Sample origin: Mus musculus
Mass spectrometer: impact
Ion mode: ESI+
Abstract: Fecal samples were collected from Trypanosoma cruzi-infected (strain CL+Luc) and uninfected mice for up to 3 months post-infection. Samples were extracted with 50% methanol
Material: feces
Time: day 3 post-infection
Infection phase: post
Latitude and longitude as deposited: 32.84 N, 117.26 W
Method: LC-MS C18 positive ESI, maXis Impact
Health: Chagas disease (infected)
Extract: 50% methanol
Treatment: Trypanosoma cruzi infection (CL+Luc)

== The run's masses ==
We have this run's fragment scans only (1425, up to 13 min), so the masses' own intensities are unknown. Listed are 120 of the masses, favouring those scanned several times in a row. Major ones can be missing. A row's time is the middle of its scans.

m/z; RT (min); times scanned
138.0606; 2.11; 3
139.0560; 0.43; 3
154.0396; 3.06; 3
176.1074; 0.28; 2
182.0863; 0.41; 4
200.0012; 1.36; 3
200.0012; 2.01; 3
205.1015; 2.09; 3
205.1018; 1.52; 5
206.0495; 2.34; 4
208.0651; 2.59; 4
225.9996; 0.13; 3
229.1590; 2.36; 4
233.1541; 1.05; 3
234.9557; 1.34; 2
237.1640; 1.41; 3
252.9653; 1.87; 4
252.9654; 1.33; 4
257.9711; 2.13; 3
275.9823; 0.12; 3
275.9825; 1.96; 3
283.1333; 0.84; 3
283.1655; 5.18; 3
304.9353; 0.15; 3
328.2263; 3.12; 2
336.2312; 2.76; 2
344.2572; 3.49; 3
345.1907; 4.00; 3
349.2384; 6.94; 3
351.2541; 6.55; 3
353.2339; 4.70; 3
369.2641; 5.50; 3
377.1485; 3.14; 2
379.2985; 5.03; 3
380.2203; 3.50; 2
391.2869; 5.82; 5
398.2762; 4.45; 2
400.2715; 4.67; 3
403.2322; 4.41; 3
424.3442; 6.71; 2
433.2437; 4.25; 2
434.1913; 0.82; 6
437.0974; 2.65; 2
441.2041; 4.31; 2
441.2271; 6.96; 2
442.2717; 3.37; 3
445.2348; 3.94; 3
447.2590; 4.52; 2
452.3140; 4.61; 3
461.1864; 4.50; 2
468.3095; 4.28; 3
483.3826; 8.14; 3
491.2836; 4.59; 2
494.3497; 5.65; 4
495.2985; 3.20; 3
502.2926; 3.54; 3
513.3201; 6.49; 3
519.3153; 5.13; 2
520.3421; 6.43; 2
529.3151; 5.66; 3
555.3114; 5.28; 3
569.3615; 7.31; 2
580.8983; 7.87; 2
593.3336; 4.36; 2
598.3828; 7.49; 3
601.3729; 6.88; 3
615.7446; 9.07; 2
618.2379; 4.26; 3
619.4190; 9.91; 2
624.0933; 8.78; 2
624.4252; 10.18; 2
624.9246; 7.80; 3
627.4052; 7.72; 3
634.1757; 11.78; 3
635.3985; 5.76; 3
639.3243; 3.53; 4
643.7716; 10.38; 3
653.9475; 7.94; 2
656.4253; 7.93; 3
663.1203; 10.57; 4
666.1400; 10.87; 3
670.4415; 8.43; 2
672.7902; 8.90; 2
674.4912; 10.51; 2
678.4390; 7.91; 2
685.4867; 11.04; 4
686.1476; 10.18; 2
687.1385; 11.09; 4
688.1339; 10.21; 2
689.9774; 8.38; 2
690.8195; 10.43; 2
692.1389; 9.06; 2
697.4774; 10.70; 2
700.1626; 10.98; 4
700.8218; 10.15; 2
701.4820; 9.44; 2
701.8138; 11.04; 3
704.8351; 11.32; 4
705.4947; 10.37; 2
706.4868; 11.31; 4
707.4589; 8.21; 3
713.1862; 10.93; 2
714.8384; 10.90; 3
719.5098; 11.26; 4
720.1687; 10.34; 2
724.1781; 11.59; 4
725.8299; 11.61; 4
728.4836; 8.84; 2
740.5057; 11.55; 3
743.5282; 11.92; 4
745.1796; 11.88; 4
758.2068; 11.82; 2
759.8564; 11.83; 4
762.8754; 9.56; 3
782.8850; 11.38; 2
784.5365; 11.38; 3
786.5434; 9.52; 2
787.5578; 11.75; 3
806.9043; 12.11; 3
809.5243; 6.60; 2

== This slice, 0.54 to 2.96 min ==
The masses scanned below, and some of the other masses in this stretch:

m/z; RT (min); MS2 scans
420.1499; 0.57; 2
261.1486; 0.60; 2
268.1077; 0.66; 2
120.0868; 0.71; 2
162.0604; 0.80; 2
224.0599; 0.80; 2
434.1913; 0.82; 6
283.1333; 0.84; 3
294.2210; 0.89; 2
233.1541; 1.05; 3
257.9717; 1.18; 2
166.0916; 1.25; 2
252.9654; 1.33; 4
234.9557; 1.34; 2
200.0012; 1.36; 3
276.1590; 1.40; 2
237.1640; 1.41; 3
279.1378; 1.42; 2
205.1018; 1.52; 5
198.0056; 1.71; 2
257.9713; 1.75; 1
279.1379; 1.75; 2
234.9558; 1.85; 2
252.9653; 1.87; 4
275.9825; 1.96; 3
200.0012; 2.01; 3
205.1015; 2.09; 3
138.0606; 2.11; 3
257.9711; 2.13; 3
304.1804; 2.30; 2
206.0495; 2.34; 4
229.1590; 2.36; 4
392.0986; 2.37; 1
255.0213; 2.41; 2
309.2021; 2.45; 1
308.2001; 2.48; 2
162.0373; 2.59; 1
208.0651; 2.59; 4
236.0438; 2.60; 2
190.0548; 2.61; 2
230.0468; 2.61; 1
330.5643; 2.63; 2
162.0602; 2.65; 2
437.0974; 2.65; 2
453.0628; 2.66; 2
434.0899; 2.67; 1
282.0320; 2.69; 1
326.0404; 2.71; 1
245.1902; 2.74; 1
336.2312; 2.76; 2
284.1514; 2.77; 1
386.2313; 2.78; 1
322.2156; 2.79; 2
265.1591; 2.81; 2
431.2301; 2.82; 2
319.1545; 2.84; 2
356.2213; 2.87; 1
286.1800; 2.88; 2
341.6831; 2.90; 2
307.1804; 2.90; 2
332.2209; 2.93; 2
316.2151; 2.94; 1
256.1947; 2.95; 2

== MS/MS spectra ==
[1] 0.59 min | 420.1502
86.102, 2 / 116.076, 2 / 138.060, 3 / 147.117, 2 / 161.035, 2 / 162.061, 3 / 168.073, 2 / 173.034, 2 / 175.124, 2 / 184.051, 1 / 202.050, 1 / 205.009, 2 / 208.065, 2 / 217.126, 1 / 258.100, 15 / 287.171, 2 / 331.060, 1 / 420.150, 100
Best ion formula, uncertain: C15H27NNaO11+. This scan alone may not settle the call. Confidence 0.83.
Structure candidates for C15H27NO11 [M+Na]+, most likely first: beta-Galp-(1->4)-GlcpNAc-OMe, COC1OC(CO)C(OC2OC(CO)C(O)C(O)C2O)C(O)C1NC(C)=O (0.09); COCC1OC(O)C(NC(C)=O)C(OC2OC(CO)C(O)C(O)C2O)C1O (0.07); COC1OC(CO)C(O)C(OC2OC(CO)C(O)C(O)C2O)C1NC(C)=O (0.04); COC1OC(COC2OC(CO)C(O)C(O)C2O)C(O)C(O)C1NC(C)=O (0.04); COC1OC(CNC(C)=O)C(OC2OC(CO)C(O)C(O)C2O)C(O)C1O (0.03); something else (0.73)
Peak assignments: 147.117 C11H15+; 258.100 C11H16NO6+; 420.150 C15H27NNaO11+ precursor

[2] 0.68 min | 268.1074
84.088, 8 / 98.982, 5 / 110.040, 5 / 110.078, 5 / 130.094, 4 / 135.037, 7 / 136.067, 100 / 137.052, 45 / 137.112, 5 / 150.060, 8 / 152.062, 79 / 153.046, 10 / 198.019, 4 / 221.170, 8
Best ion formula, uncertain: C10H14N5O4+. This scan alone may not settle the call. Some main peaks are unassigned, so the spectrum may be mixed.

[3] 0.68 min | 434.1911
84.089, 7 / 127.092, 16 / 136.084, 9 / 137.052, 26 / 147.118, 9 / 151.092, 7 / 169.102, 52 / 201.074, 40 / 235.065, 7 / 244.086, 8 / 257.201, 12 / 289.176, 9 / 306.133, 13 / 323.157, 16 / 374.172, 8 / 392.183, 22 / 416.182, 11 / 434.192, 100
Ion C17H32N5O4S2+, likely [M+H]+ of C17H31N5O4S2; structure open. This scan alone may not settle the call. Confidence 0.81.
Peak assignments: 147.118 C11H15+; 151.092 C5H15N2OS+; 169.102 C13H13+; 201.074 C13H13S+; 306.133 C12H24N3O2S2+; 374.172 C15H28N5O2S2+ (C2H4O2 lost); 392.183 C15H30N5O3S2+ (C2H2O lost); 416.182 C17H30N5O3S2+ (H2O lost); 434.192 C17H32N5O4S2+ precursor

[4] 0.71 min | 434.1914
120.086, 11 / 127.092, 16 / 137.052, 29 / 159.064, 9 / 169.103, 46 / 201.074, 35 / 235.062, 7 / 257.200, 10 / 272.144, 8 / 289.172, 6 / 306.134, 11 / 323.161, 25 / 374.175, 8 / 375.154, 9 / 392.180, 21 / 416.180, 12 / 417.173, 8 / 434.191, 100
Ion C17H32N5O4S2+, likely [M+H]+ of C17H31N5O4S2; structure open. This scan alone may not settle the call. Confidence 0.79.
Peak assignments: 120.086 C5H14NS+; 169.103 C13H13+; 201.074 C13H13S+; 272.144 C12H22N3O2S+; 289.172 C12H25N4O2S+; 306.134 C12H24N3O2S2+; 323.161 C12H27N4O2S2+; 375.154 C15H27N4O3S2+ (C2H5NO lost); 392.180 C15H30N5O3S2+ (C2H2O lost); 416.180 C17H30N5O3S2+ (H2O lost); 434.191 C17H32N5O4S2+ precursor

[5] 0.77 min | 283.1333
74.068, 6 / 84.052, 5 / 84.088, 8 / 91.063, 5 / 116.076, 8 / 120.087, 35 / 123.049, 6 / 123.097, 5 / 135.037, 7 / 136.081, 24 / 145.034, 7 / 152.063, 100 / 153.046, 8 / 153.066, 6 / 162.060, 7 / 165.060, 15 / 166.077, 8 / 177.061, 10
Best ion formula, uncertain: C13H19N2O5+. Confidence 0.69.
Structure candidates for C13H18N2O5 [M+H]+, most likely first: Thr-Tyr, CC(O)C(N)C(=O)NC(Cc1ccc(O)cc1)C(=O)O (0.22); something else (0.78)

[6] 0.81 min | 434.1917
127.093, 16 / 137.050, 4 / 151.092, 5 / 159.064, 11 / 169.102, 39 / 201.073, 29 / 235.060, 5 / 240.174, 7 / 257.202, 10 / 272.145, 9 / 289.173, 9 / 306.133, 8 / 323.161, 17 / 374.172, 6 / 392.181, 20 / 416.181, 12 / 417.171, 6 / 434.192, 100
Ion C17H32N5O4S2+, likely [M+H]+ of C17H31N5O4S2; structure open. This scan alone may not settle the call. Confidence 0.81.
Peak assignments: 151.092 C5H15N2OS+; 169.102 C13H13+; 201.073 C13H13S+; 272.145 C12H22N3O2S+; 289.173 C12H25N4O2S+; 306.133 C12H24N3O2S2+; 323.161 C12H27N4O2S2+; 374.172 C15H28N5O2S2+ (C2H4O2 lost); 392.181 C15H30N5O3S2+ (C2H2O lost); 416.181 C17H30N5O3S2+ (H2O lost); 434.192 C17H32N5O4S2+ precursor

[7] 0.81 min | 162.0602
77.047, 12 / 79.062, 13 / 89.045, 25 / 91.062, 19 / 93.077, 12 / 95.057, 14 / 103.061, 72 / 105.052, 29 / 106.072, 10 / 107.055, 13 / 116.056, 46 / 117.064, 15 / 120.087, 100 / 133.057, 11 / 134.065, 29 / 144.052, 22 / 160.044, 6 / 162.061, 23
Best ion formula, uncertain: C6H12NO2S+. This scan alone may not settle the call. Some main peaks are unassigned, so the spectrum may be mixed.

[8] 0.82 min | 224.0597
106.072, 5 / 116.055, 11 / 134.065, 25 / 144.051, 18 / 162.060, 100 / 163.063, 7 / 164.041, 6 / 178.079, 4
Best ion formula, uncertain: C7H14NO5S+. This ion alone may not settle the call. Confidence 0.69.
Peak assignments: 134.065 C5H12NOS+ (C2H2O4 lost); 162.060 C6H12NO2S+ (CH2O3 lost)

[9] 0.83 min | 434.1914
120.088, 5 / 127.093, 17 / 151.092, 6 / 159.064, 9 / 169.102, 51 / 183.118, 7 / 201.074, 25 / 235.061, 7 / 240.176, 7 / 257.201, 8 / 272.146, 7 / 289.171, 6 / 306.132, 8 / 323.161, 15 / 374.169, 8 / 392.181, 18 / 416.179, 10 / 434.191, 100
Ion C17H32N5O4S2+, likely [M+H]+ of C17H31N5O4S2; structure open. Confidence 0.80.
Peak assignments: 151.092 C5H15N2OS+; 169.102 C13H13+; 183.118 C14H15+; 201.074 C13H13S+; 289.171 C12H25N4O2S+; 306.132 C12H24N3O2S2+; 323.161 C12H27N4O2S2+; 374.169 C15H28N5O2S2+ (C2H4O2 lost); 392.181 C15H30N5O3S2+ (C2H2O lost); 416.179 C17H30N5O3S2+ (H2O lost); 434.191 C17H32N5O4S2+ precursor

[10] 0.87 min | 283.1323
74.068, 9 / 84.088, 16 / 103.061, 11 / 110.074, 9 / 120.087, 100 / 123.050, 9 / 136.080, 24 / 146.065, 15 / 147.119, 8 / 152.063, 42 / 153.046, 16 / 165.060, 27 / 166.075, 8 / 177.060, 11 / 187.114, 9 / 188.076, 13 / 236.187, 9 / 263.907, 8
Best ion formula, uncertain: C13H19N2O5+. This scan alone may not settle the call.

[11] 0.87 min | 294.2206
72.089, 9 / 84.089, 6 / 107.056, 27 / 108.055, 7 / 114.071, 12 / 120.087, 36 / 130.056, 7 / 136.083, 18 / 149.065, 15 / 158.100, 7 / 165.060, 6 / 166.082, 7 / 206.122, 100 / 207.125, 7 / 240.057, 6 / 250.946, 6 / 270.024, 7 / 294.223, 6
Best ion formula, uncertain: C16H28N3O2+. This scan alone may not settle the call. Some main peaks are unassigned, so the spectrum may be mixed.

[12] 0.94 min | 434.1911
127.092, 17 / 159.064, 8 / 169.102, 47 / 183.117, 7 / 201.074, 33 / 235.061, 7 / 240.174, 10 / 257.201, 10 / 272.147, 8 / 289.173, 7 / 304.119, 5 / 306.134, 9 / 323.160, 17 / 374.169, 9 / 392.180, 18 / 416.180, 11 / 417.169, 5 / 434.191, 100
Ion C17H32N5O4S2+, likely [M+H]+ of C17H31N5O4S2; structure open. This scan alone may not settle the call. Confidence 0.81.
Peak assignments: 169.102 C13H13+; 183.117 C14H15+; 201.074 C13H13S+; 289.173 C12H25N4O2S+; 304.119 C12H22N3O2S2+; 306.134 C12H24N3O2S2+; 323.160 C12H27N4O2S2+; 374.169 C15H28N5O2S2+ (C2H4O2 lost); 392.180 C15H30N5O3S2+ (C2H2O lost); 416.180 C17H30N5O3S2+ (H2O lost); 417.169 C17H29N4O4S2+ (NH3 lost); 434.191 C17H32N5O4S2+ precursor

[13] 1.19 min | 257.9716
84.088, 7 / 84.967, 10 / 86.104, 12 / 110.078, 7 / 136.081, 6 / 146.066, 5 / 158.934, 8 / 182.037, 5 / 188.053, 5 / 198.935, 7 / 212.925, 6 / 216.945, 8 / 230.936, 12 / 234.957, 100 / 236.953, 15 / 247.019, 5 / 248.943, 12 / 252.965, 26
Likely inorganic or metal-containing ion. Confidence 0.80.

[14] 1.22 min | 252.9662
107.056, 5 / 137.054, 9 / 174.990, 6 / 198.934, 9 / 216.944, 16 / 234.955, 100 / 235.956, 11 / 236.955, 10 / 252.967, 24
Likely inorganic or metal-containing ion. Confidence 0.80.

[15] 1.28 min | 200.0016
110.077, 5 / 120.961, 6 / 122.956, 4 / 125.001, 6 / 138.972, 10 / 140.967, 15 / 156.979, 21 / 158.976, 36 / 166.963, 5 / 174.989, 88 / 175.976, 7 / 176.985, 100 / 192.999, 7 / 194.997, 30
Likely inorganic or metal-containing ion. Confidence 0.80.

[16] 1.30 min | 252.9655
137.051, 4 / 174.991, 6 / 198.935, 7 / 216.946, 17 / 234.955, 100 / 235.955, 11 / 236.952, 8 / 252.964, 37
Likely inorganic or metal-containing ion. Confidence 0.80.

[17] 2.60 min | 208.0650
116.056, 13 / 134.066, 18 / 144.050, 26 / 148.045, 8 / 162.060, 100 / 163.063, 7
Ion C7H14NO4S+, likely [M+H]+ of C7H13NO4S; structure open. Confidence 0.86. Likely class: Carboxylic acids and derivatives. This scan alone may not settle the call.
Peak assignments: 144.050 C6H10NOS+ (CH2O2 + H2O lost); 148.045 C5H10NO2S+ (C2H4O2 lost); 162.060 C6H12NO2S+ (CH2O2 lost)

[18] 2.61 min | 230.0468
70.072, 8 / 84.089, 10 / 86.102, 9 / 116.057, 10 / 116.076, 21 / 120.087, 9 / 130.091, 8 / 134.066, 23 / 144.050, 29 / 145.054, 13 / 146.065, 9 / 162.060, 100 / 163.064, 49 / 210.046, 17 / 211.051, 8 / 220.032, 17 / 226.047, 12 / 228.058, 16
Elutes with scan 17, and together they fit one molecule, C7H13NO4S, as [M+H]+ there and [M+Na]+ here. The ion is then C7H13NNaO4S+.

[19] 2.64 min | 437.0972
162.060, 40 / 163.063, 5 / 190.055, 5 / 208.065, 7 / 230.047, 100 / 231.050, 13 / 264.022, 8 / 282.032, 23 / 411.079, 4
Best ion formula, uncertain: C20H18N2NaO8+. Confidence 0.87.
Peak assignments: 230.047 C12H8NO4+; 411.079 C18H16N2NaO8+ (C2H2 lost)

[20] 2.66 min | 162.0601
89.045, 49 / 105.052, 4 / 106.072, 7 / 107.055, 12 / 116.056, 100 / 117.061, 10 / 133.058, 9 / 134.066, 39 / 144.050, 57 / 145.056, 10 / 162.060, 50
Best ion formula, uncertain: C6H12NO2S+. This scan alone may not settle the call.

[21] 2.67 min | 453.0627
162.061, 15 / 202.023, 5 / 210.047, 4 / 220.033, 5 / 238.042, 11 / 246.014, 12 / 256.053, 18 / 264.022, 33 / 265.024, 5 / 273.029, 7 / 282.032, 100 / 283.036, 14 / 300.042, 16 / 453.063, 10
Formula candidates: C18H17N2O10S+ 0.22.

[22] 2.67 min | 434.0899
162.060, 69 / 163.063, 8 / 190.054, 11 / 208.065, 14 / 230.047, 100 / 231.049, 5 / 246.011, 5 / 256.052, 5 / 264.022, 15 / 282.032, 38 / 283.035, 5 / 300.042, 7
Formula candidates: C15H20N3O10S+ 0.15.

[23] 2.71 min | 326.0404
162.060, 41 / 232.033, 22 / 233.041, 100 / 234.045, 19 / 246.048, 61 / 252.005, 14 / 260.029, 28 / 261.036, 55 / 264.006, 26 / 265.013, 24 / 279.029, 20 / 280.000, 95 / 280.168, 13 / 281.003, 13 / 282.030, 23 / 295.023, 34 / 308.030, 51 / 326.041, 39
Ion formula C11H12N5O3S2+; adduct and structure open.

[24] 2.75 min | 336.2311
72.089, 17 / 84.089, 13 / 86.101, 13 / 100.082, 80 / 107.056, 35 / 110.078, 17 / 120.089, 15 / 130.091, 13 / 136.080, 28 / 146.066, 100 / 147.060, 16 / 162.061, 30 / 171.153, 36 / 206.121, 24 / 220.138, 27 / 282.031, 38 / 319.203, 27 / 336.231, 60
Best ion formula, uncertain: C18H30N3O3+. This scan alone may not settle the call. Some main peaks are unassigned, so the spectrum may be mixed.

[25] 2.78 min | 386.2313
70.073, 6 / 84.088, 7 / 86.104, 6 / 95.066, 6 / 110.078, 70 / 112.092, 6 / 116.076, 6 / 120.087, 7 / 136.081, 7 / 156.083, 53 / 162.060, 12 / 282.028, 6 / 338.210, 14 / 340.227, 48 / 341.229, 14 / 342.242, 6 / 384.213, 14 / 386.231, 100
Best ion formula, uncertain: C18H32N3O6+. This scan alone may not settle the call.

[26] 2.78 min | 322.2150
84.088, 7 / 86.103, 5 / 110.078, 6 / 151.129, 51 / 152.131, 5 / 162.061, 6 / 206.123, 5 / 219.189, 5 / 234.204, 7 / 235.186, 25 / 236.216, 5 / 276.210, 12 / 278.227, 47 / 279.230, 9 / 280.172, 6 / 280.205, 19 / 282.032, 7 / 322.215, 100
Losses from the precursor: C2H2O to 280.205, CO2 to 278.227, CH2O2 to 276.210, C3H2O3 to 236.216.

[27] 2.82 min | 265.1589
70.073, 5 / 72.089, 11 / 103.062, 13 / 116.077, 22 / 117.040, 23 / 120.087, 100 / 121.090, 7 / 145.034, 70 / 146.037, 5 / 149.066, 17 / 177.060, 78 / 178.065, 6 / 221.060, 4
Ion C14H21N2O3+, likely [M+H]+ of C14H20N2O3; structure open. Some main peaks are unassigned, so the spectrum may be mixed.

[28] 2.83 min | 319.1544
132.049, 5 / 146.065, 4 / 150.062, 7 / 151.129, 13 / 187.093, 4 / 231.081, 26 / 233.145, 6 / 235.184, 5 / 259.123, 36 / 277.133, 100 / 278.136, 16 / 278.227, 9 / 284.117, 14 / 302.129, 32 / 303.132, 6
Best ion formula, uncertain: C14H19N6O3+. This scan alone may not settle the call. Confidence 0.71.
Peak assignments: 259.123 C13H15N4O2+ (CH4N2O lost); 277.133 C13H17N4O3+ (CH2N2 lost); 284.117 C14H14N5O2+ (H2O + NH3 lost); 302.129 C14H16N5O3+ (NH3 lost)

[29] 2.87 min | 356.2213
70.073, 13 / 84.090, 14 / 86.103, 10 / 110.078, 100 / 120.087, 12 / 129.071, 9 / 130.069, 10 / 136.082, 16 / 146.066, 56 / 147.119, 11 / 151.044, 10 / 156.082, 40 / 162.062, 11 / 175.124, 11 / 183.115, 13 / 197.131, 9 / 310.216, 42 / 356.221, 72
Losses from the precursor: CH2O2 to 310.216. Low-mass fragments fit 156.082 C11H10N+, 129.071 C10H9+.

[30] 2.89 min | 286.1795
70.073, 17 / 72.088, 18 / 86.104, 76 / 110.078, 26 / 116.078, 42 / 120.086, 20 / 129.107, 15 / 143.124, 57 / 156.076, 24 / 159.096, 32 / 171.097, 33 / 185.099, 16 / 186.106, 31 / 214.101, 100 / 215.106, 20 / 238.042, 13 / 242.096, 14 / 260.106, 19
Ion C13H24N3O4+, likely [M+H]+ of C13H23N3O4; structure open. Some main peaks are unassigned, so the spectrum may be mixed.

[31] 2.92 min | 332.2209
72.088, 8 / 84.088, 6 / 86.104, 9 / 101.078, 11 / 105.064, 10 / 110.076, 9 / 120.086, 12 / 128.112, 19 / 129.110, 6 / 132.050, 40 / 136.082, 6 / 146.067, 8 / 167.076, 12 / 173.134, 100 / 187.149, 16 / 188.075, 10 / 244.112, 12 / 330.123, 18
Ion C15H30N3O5+, likely [M+H]+ of C15H29N3O5; structure open.

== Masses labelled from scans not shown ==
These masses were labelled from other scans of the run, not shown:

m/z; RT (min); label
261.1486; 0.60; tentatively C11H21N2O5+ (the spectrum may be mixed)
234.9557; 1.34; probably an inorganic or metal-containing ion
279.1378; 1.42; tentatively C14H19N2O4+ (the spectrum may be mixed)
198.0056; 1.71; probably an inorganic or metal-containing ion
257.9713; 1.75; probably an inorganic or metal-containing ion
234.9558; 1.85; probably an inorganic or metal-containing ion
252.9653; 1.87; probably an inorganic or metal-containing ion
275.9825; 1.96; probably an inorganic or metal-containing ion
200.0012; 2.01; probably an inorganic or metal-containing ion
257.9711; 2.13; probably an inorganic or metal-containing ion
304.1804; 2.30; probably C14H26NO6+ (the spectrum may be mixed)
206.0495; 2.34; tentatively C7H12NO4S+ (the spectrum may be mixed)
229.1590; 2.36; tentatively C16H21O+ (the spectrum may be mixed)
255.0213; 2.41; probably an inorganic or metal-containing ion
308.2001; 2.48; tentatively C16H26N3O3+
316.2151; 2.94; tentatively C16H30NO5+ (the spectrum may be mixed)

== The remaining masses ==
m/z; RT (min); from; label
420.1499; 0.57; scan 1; tentatively C15H27NNaO11+
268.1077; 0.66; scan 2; tentatively C10H14N5O4+ (the spectrum may be mixed)
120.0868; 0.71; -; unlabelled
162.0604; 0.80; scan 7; tentatively C6H12NO2S+ (the spectrum may be mixed)
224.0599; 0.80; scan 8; tentatively C7H14NO5S+
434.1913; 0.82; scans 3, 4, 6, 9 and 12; probably C17H31N5O4S2 [M+H]+
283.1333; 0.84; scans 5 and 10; tentatively C13H19N2O5+
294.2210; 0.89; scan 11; tentatively C16H28N3O2+ (the spectrum may be mixed)
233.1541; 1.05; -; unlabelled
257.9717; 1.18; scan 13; probably an inorganic or metal-containing ion
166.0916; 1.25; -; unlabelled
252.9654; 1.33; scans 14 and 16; probably an inorganic or metal-containing ion
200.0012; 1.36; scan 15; probably an inorganic or metal-containing ion
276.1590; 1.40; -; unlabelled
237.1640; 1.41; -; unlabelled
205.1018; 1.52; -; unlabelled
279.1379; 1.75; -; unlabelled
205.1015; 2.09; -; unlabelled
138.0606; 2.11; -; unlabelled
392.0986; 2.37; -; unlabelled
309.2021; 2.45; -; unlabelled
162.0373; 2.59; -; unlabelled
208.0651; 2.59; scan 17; probably C7H13NO4S [M+H]+
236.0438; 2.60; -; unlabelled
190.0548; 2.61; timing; probably [M+H-H2O]+ of the molecule that gives 208.0651 (C7H13NO4S)
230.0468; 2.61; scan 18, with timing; probably [M+Na]+ of the molecule that gives 208.0651 (C7H13NO4S)
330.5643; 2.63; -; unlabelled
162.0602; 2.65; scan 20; tentatively C6H12NO2S+
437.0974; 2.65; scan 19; tentatively C20H18N2NaO8+
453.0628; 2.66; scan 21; unlabelled
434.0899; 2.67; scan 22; unlabelled
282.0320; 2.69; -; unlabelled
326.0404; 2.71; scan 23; probably C11H12N5O3S2+
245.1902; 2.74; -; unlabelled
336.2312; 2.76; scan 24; tentatively C18H30N3O3+ (the spectrum may be mixed)
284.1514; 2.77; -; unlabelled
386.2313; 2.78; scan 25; tentatively C18H32N3O6+
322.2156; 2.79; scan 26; unlabelled
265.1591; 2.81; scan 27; probably C14H20N2O3 [M+H]+ (the spectrum may be mixed)
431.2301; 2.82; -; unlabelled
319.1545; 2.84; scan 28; tentatively C14H19N6O3+
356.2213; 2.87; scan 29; unlabelled
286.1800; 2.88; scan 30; probably C13H23N3O4 [M+H]+ (the spectrum may be mixed)
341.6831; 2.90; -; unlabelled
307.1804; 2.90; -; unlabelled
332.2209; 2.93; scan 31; probably C15H29N3O5 [M+H]+
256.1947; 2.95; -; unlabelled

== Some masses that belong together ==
- At 2.59 min, 3 masses probably come from one molecule, C7H13NO4S: 208.0651 [M+H]+, 230.0468 [M+Na]+ and 190.0548 [M+H-H2O]+.